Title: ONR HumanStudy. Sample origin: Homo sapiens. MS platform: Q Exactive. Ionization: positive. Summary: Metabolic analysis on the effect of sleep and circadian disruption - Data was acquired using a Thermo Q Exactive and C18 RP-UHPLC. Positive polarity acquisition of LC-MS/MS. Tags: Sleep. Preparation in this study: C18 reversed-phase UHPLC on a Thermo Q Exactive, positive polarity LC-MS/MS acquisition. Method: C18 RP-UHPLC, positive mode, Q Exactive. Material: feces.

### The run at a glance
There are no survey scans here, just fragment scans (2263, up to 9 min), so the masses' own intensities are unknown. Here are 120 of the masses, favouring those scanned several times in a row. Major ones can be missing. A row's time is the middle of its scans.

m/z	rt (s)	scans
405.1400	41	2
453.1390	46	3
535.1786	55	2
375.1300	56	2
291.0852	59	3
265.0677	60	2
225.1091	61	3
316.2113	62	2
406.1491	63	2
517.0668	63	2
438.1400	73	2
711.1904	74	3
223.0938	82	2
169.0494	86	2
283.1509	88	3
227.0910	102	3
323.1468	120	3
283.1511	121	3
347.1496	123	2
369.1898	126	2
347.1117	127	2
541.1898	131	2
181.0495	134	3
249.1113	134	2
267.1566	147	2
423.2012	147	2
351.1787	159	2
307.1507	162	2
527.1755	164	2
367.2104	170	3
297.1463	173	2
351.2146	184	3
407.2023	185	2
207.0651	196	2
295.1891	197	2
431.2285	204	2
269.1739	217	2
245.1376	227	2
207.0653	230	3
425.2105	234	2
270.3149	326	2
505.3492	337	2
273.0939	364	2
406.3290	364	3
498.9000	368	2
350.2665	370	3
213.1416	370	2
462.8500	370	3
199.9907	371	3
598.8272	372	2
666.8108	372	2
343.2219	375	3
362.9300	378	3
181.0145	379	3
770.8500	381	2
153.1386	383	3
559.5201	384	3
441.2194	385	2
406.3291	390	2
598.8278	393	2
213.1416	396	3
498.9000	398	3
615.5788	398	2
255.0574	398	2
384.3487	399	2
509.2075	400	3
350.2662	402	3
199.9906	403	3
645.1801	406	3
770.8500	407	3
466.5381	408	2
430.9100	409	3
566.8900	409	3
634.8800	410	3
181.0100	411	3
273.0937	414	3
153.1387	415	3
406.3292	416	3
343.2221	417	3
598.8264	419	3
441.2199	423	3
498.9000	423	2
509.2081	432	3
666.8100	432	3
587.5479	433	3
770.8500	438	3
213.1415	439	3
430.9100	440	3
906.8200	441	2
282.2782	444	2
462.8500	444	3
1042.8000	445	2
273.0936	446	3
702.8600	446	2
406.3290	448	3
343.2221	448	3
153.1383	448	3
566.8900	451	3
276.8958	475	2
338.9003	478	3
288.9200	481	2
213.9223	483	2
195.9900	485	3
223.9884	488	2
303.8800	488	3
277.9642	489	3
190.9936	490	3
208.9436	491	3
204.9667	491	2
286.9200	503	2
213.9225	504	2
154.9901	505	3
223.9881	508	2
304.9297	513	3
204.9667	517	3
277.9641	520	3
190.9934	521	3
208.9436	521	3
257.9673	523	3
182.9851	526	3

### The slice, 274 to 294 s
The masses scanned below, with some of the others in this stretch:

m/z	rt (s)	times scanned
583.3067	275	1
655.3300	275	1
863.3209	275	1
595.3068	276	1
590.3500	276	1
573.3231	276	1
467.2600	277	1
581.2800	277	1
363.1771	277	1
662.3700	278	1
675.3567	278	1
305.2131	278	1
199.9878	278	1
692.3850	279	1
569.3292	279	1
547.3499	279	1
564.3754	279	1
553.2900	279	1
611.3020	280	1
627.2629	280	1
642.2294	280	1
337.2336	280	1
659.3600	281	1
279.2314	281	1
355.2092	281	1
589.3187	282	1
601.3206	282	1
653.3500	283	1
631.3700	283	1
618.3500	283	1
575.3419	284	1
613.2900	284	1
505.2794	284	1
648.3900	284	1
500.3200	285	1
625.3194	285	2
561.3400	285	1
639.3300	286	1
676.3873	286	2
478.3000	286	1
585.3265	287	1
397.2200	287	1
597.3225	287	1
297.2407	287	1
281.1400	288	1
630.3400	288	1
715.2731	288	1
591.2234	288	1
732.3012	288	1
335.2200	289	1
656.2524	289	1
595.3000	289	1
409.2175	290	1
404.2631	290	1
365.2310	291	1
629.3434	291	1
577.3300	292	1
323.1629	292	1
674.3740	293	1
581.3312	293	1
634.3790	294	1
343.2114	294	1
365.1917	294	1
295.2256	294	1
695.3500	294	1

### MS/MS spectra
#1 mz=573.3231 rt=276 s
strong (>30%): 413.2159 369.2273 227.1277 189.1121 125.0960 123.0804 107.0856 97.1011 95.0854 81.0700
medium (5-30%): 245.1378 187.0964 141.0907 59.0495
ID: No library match. Ranked ion formulas (unconfirmed): C29H49O11+ 0.13. Low-mass fragments fit 107.0856 C8H11+, 97.1011 C7H13+, 95.0854 C7H11+, 81.0700 C6H9+, 59.0495 C3H7O+.

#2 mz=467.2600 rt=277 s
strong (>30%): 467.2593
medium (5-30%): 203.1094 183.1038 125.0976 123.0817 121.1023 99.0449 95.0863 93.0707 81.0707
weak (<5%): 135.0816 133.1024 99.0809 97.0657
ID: Ion formula probably C23H40NaO8+. Another ion of the same compound would help confirm this.

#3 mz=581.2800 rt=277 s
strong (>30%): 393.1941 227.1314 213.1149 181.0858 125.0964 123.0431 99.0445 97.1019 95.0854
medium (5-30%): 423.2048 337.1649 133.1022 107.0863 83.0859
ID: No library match. Formula: undetermined. Low-mass fragments fit 125.0964 C8H13O+, 107.0863 C8H11+, 99.0445 C5H7O2+, 97.1019 C7H13+, 95.0854 C7H11+, 83.0859 C6H11+.

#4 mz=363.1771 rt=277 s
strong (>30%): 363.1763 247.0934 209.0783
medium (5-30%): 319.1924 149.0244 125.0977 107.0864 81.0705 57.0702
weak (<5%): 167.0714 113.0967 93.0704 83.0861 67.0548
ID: Ion formula probably C18H28NaO6+. Confidence 0.61.
Annotated peaks:
363.1763 = C18H28NaO6+ precursor
247.0934 = C12H16NaO4+
209.0783 = C9H14NaO4+
113.0967 = C7H13O+
107.0864 = C8H11+
93.0704 = C7H9+
83.0861 = C6H11+
81.0705 = C6H9+
67.0548 = C5H7+
57.0702 = C4H9+

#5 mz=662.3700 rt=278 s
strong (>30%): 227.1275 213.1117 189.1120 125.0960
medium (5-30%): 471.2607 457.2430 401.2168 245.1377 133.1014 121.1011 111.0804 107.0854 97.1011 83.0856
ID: Ion formula probably C32H56NO13+. This scan alone may not settle the call. Confidence 0.72.
Annotated peaks:
471.2607 = C24H39O9+
457.2430 = C23H37O9+
401.2168 = C20H33O8+
245.1377 = C12H21O5+
227.1275 = C12H19O4+
213.1117 = C11H17O4+
189.1120 = C9H17O4+
133.1014 = C10H13+
125.0960 = C8H13O+
121.1011 = C9H13+
111.0804 = C7H11O+
107.0854 = C8H11+
97.1011 = C7H13+
83.0856 = C6H11+

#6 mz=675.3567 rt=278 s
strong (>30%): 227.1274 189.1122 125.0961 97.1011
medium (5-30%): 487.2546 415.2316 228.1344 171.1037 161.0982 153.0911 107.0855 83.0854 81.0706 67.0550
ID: Ion formula probably C33H55O14+. Another ion of the same compound would help confirm this. Confidence 0.62.
Annotated peaks:
487.2546 = C24H39O10+
415.2316 = C21H35O8+
227.1274 = C12H19O4+
189.1122 = C9H17O4+
153.0911 = C9H13O2+
125.0961 = C8H13O+
107.0855 = C8H11+
97.1011 = C7H13+
83.0854 = C6H11+
81.0706 = C6H9+
67.0550 = C5H7+

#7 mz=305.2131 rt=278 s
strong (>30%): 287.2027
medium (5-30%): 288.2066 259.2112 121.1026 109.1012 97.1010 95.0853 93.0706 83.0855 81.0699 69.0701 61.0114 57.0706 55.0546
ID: Likely formula C16H32O3S ([M+H]+, ion C16H33O3S+). Confidence 0.94.
Annotated peaks:
287.2027 = C16H31O2S+ (loss of H2O)
109.1012 = C8H13+
97.1010 = C7H13+
95.0853 = C7H11+
93.0706 = C7H9+
83.0855 = C6H11+
81.0699 = C6H9+
69.0701 = C5H9+
61.0114 = C2H5S+
57.0706 = C4H9+
55.0546 = C4H7+

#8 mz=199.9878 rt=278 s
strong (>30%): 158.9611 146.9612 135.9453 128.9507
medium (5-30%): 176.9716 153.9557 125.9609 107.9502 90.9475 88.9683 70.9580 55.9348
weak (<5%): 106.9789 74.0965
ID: Likely inorganic or metal-containing ion. Confidence 0.80.

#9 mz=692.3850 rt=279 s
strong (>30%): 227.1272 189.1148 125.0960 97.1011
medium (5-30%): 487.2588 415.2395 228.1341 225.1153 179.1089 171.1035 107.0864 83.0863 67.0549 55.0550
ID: Ion formula probably C33H58NO14+. This scan alone may not settle the call. Confidence 0.81.
Annotated peaks:
227.1272 = C12H19O4+
225.1153 = C15H15NO+•
189.1148 = C12H15NO+•
171.1035 = C12H13N+•
125.0960 = C8H13O+
107.0864 = C8H11+
97.1011 = C7H13+
83.0863 = C6H11+
67.0549 = C5H7+
55.0550 = C4H7+

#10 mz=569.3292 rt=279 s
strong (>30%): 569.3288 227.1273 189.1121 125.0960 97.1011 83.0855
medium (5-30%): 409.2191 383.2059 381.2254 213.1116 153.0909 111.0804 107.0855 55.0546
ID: Ion formula probably C28H50NaO10+.
Annotated peaks:
569.3288 = C28H50NaO10+ precursor
409.2191 = C20H34NaO7+
227.1273 = C12H19O4+
213.1116 = C11H17O4+
189.1121 = C9H17O4+
153.0909 = C9H13O2+
125.0960 = C8H13O+
111.0804 = C7H11O+
107.0855 = C8H11+
97.1011 = C7H13+
83.0855 = C6H11+
55.0546 = C4H7+

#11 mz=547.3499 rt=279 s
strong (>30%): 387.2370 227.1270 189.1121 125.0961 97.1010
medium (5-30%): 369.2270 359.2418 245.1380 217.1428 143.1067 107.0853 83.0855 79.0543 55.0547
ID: Likely formula C28H50O10 ([M+H]+, ion C28H51O10+). Confidence 0.83.
Annotated peaks:
387.2370 = C20H35O7+
369.2270 = C20H33O6+
359.2418 = C19H35O6+
245.1380 = C12H21O5+
227.1270 = C12H19O4+
217.1428 = C11H21O4+
189.1121 = C9H17O4+
143.1067 = C8H15O2+
125.0961 = C8H13O+
107.0853 = C8H11+
97.1010 = C7H13+
83.0855 = C6H11+
79.0543 = C6H7+
55.0547 = C4H7+

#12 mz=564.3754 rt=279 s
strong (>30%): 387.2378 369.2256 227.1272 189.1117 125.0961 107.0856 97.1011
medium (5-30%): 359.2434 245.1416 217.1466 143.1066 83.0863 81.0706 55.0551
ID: Comes out with scan 11, and together they fit one molecule, C28H50O10, as [M+H]+ there and [M+NH4]+ here. The ion is then C28H54NO10+.
Annotated peaks:
387.2378 = C20H35O7+
359.2434 = C19H35O6+
245.1416 = C15H19NO2+•
227.1272 = C12H19O4+
217.1466 = C14H19NO+•
189.1117 = C9H17O4+
143.1066 = C8H15O2+
125.0961 = C8H13O+
107.0856 = C8H11+
97.1011 = C7H13+
83.0863 = C6H11+
81.0706 = C6H9+
55.0551 = C4H7+

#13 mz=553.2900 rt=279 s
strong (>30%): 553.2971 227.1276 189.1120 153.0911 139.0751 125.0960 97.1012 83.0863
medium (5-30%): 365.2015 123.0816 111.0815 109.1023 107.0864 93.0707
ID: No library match. Formula: undetermined. Low-mass fragments fit 107.0864 C8H11+, 97.1012 C7H13+, 93.0707 C7H9+, 83.0863 C6H11+.

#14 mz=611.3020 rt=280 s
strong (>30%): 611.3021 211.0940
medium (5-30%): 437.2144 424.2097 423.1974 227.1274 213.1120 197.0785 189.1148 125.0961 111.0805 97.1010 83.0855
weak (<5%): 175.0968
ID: Ion formula probably C29H48NaO12+.
Annotated peaks:
611.3021 = C29H48NaO12+ precursor
424.2097 = C22H32O8+•
423.1974 = C20H32NaO8+
227.1274 = C12H19O4+
213.1120 = C11H17O4+
211.0940 = C9H16NaO4+
197.0785 = C8H14NaO4+
175.0968 = C8H15O4+
125.0961 = C8H13O+
111.0805 = C7H11O+
97.1010 = C7H13+
83.0855 = C6H11+

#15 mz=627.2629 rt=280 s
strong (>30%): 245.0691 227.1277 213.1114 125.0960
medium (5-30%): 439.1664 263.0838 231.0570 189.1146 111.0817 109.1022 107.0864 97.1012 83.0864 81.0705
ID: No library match. Formula: undetermined. Low-mass fragments fit 107.0864 C8H11+, 97.1012 C7H13+, 83.0864 C6H11+, 81.0705 C6H9+.

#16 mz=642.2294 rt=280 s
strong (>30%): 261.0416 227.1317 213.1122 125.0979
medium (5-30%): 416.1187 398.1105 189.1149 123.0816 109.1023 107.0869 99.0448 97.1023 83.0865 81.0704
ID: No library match. Formula: undetermined. Low-mass fragments fit 99.0448 C5H7O2+, 83.0865 C6H11+, 81.0704 C6H9+.

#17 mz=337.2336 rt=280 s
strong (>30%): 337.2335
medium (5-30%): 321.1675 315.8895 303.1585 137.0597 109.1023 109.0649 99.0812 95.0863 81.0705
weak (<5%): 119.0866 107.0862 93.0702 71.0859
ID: Ion formula probably C18H34NaO4+. This scan alone may not settle the call. Confidence 0.71.
Ranked candidates for C18H34O4 [M+Na]+:
18-hydroxy-(9,10)-epoxy-octadecanoate, O=C(O)CCCCCCCC1OC1CCCCCCCCO, p=18%
not listed, p=82%
Annotated peaks:
337.2335 = C18H34NaO4+ precursor
137.0597 = C8H9O2+
109.0649 = C7H9O+
107.0862 = C8H11+
99.0812 = C6H11O+
95.0863 = C7H11+
93.0702 = C7H9+
81.0705 = C6H9+
71.0859 = C5H11+

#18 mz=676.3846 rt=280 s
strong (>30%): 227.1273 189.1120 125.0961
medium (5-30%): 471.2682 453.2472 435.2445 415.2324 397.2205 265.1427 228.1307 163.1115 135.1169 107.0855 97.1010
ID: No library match. Formula: undetermined. Low-mass fragments fit 135.1169 C10H15+, 107.0855 C8H11+, 97.1010 C7H13+.

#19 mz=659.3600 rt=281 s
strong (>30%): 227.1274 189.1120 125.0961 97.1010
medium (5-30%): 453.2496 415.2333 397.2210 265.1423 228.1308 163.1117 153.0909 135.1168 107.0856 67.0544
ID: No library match. Formula: undetermined. Low-mass fragments fit 135.1168 C10H15+, 107.0856 C8H11+, 97.1010 C7H13+, 67.0544 C5H7+.

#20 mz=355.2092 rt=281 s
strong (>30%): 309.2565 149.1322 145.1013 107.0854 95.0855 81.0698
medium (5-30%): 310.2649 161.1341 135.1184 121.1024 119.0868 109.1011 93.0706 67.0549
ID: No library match. Formula: undetermined. Low-mass fragments fit 149.1322 C11H17+, 145.1013 C11H13+, 109.1011 C8H13+, 107.0854 C8H11+, 95.0855 C7H11+, 93.0706 C7H9+, 81.0698 C6H9+, 67.0549 C5H7+.

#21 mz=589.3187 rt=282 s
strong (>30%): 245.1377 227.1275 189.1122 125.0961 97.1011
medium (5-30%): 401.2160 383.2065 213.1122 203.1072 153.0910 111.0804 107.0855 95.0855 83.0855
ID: Ion formula probably C29H49O12+. Another ion of the same compound would help confirm this. Confidence 0.79.
Annotated peaks:
401.2160 = C20H33O8+
383.2065 = C20H31O7+
245.1377 = C12H21O5+
227.1275 = C12H19O4+
213.1122 = C11H17O4+
203.1072 = C13H15O2+
189.1122 = C9H17O4+
153.0910 = C9H13O2+
125.0961 = C8H13O+
111.0804 = C7H11O+
107.0855 = C8H11+
97.1011 = C7H13+
95.0855 = C7H11+
83.0855 = C6H11+

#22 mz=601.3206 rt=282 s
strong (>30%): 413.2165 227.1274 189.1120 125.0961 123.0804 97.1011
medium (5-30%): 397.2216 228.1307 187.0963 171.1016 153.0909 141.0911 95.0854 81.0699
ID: Likely formula C30H48O12 ([M+H]+, ion C30H49O12+). Confidence 0.93.
Annotated peaks:
413.2165 = C21H33O8+
397.2216 = C21H33O7+
227.1274 = C12H19O4+
189.1120 = C9H17O4+
187.0963 = C9H15O4+
171.1016 = C9H15O3+
153.0909 = C9H13O2+
141.0911 = C8H13O2+
125.0961 = C8H13O+
123.0804 = C8H11O+
97.1011 = C7H13+
95.0854 = C7H11+
81.0699 = C6H9+

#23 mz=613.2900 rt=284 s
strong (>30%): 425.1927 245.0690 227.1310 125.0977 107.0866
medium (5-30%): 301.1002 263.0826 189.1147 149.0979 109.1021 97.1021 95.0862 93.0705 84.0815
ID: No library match. Formula: undetermined. Low-mass fragments fit 109.1021 C8H13+, 97.1021 C7H13+, 95.0862 C7H11+, 93.0705 C7H9+, 84.0815 C5H10N+. Possible markers: 84.0815 (lysine or pipecolate immonium).

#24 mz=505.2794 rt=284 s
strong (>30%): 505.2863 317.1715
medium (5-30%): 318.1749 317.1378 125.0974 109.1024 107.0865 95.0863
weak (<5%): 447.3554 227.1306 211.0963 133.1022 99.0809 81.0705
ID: Likely formula C26H42O8 ([M+Na]+, ion C26H42NaO8+). Confidence 0.94.
Annotated peaks:
317.1715 = C17H26NaO4+
317.1378 = C16H22NaO5+
95.0863 = C7H11+
81.0705 = C6H9+

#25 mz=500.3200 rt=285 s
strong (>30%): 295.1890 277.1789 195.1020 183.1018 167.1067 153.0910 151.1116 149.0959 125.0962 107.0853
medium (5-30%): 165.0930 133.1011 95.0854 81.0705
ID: Elutes with scan 24, and together they fit one molecule, C26H42O8, as [M+Na]+ there and [M+NH4]+ here. So this ion is probably C26H46NO8+.
Annotated peaks:
295.1890 = C17H27O4+
277.1789 = C17H25O3+
195.1020 = C11H15O3+
183.1018 = C10H15O3+
167.1067 = C10H15O2+
153.0910 = C9H13O2+
151.1116 = C10H15O+
149.0959 = C10H13O+
133.1011 = C10H13+
125.0962 = C8H13O+
107.0853 = C8H11+
95.0854 = C7H11+
81.0705 = C6H9+

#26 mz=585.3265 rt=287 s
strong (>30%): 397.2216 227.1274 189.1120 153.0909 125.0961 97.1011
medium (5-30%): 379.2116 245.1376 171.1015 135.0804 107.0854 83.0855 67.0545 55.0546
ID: Ion formula probably C30H49O11+.
Annotated peaks:
397.2216 = C21H33O7+
379.2116 = C21H31O6+
245.1376 = C12H21O5+
227.1274 = C12H19O4+
189.1120 = C9H17O4+
171.1015 = C9H15O3+
153.0909 = C9H13O2+
135.0804 = C9H11O+
125.0961 = C8H13O+
107.0854 = C8H11+
97.1011 = C7H13+
83.0855 = C6H11+
67.0545 = C5H7+
55.0546 = C4H7+

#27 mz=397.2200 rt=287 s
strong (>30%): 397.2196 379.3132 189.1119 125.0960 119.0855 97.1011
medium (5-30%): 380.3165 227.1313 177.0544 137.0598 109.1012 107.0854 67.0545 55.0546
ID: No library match. Formula: undetermined. Low-mass fragments fit 119.0855 C9H11+, 109.1012 C8H13+, 107.0854 C8H11+, 97.1011 C7H13+, 67.0545 C5H7+, 55.0546 C4H7+.

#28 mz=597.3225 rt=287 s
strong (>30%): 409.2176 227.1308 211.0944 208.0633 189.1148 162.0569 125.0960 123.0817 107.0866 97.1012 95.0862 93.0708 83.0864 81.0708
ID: Ion formula probably C29H50NaO11+.
Annotated peaks:
409.2176 = C20H34NaO7+
211.0944 = C9H16NaO4+
125.0960 = C8H13O+
97.1012 = C7H13+
95.0862 = C7H11+
93.0708 = C7H9+
83.0864 = C6H11+
81.0708 = C6H9+

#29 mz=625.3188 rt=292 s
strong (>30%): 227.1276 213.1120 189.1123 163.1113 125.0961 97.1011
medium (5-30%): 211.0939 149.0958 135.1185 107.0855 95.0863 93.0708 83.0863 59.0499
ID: Ion formula probably C30H50NaO12+.
Annotated peaks:
227.1276 = C12H19O4+
213.1120 = C11H17O4+
211.0939 = C9H16NaO4+
189.1123 = C9H17O4+
163.1113 = C11H15O+
149.0958 = C10H13O+
125.0961 = C8H13O+
107.0855 = C8H11+
97.1011 = C7H13+
95.0863 = C7H11+
93.0708 = C7H9+
83.0863 = C6H11+
59.0499 = C3H7O+

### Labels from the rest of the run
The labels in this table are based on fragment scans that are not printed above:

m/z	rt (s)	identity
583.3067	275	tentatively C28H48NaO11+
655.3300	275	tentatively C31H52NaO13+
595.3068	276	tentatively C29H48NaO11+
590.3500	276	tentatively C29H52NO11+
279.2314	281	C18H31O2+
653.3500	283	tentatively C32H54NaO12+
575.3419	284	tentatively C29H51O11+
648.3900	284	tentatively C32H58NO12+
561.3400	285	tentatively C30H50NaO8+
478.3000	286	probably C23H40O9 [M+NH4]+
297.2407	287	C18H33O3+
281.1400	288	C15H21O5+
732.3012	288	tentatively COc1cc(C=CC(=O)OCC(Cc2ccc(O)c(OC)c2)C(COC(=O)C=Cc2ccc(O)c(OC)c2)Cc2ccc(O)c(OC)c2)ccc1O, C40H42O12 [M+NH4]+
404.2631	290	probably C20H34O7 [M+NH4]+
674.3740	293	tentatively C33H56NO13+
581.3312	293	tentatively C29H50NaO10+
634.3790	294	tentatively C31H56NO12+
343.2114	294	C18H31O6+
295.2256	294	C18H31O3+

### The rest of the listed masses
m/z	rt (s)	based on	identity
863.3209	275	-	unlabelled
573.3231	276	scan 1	unlabelled
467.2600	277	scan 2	tentatively C23H40NaO8+
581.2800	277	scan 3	unlabelled
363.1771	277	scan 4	tentatively C18H28NaO6+
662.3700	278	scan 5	tentatively C32H56NO13+
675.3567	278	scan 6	tentatively C33H55O14+
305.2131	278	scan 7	probably C16H32O3S [M+H]+
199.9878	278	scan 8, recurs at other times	probably an inorganic or metal-containing ion (perhaps background, or a peak's tail)
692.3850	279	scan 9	tentatively C33H58NO14+
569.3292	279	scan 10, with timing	probably [M+Na]+ of the molecule that gives 547.3499 (C28H50O10)
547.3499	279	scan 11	probably C28H50O10 [M+H]+
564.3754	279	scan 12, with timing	probably [M+NH4]+ of the molecule that gives 547.3499 (C28H50O10)
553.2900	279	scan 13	unlabelled
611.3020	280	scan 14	tentatively C29H48NaO12+
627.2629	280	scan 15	unlabelled
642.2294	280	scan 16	unlabelled
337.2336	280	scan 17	tentatively C18H34NaO4+
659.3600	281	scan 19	unlabelled
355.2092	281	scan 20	unlabelled
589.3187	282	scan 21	tentatively C29H49O12+
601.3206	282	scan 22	probably C30H48O12 [M+H]+
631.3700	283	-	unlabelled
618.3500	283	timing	probably [M+NH4]+ of the molecule that gives 601.3206 (C30H48O12)
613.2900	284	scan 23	unlabelled
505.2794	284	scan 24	probably C26H42O8 [M+Na]+
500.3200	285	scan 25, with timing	probably [M+NH4]+ of the molecule that gives 505.2794 (C26H42O8)
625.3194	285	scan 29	tentatively C30H50NaO12+
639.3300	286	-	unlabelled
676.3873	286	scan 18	unlabelled
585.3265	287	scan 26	tentatively C30H49O11+
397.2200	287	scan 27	unlabelled
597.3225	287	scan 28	tentatively C29H50NaO11+
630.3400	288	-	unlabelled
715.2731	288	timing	probably [M+H]+ of the molecule that gives 732.3012 (C40H42O12)
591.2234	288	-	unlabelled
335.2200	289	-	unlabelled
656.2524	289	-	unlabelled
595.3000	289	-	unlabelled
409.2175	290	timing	probably [M+Na]+ of the molecule that gives 404.2631 (C20H34O7)
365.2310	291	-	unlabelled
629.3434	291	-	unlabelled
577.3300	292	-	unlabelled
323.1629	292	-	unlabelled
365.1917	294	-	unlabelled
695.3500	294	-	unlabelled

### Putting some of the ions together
- At 279 s, 3 masses probably come from one molecule, C28H50O10: 547.3499 [M+H]+, 569.3292 [M+Na]+ and 564.3754 [M+NH4]+.
- At 282 s, 2 masses probably come from one molecule, C30H48O12: 601.3206 [M+H]+ and 618.3500 [M+NH4]+.
- At 284 s, 2 masses probably come from one molecule, C26H42O8: 505.2794 [M+Na]+ and 500.3200 [M+NH4]+.
- At 288 s, 2 masses probably come from one molecule, tentatively COc1cc(C=CC(=O)OCC(Cc2ccc(O)c(OC)c2)C(COC(=O)C=Cc2ccc(O)c(OC)c2)Cc2ccc(O)c(OC)c2)ccc1O (C40H42O12): 732.3012 [M+NH4]+ and 715.2731 [M+H]+.
- At 290 s, 2 masses probably come from one molecule, C20H34O7: 404.2631 [M+NH4]+ and 409.2175 [M+Na]+.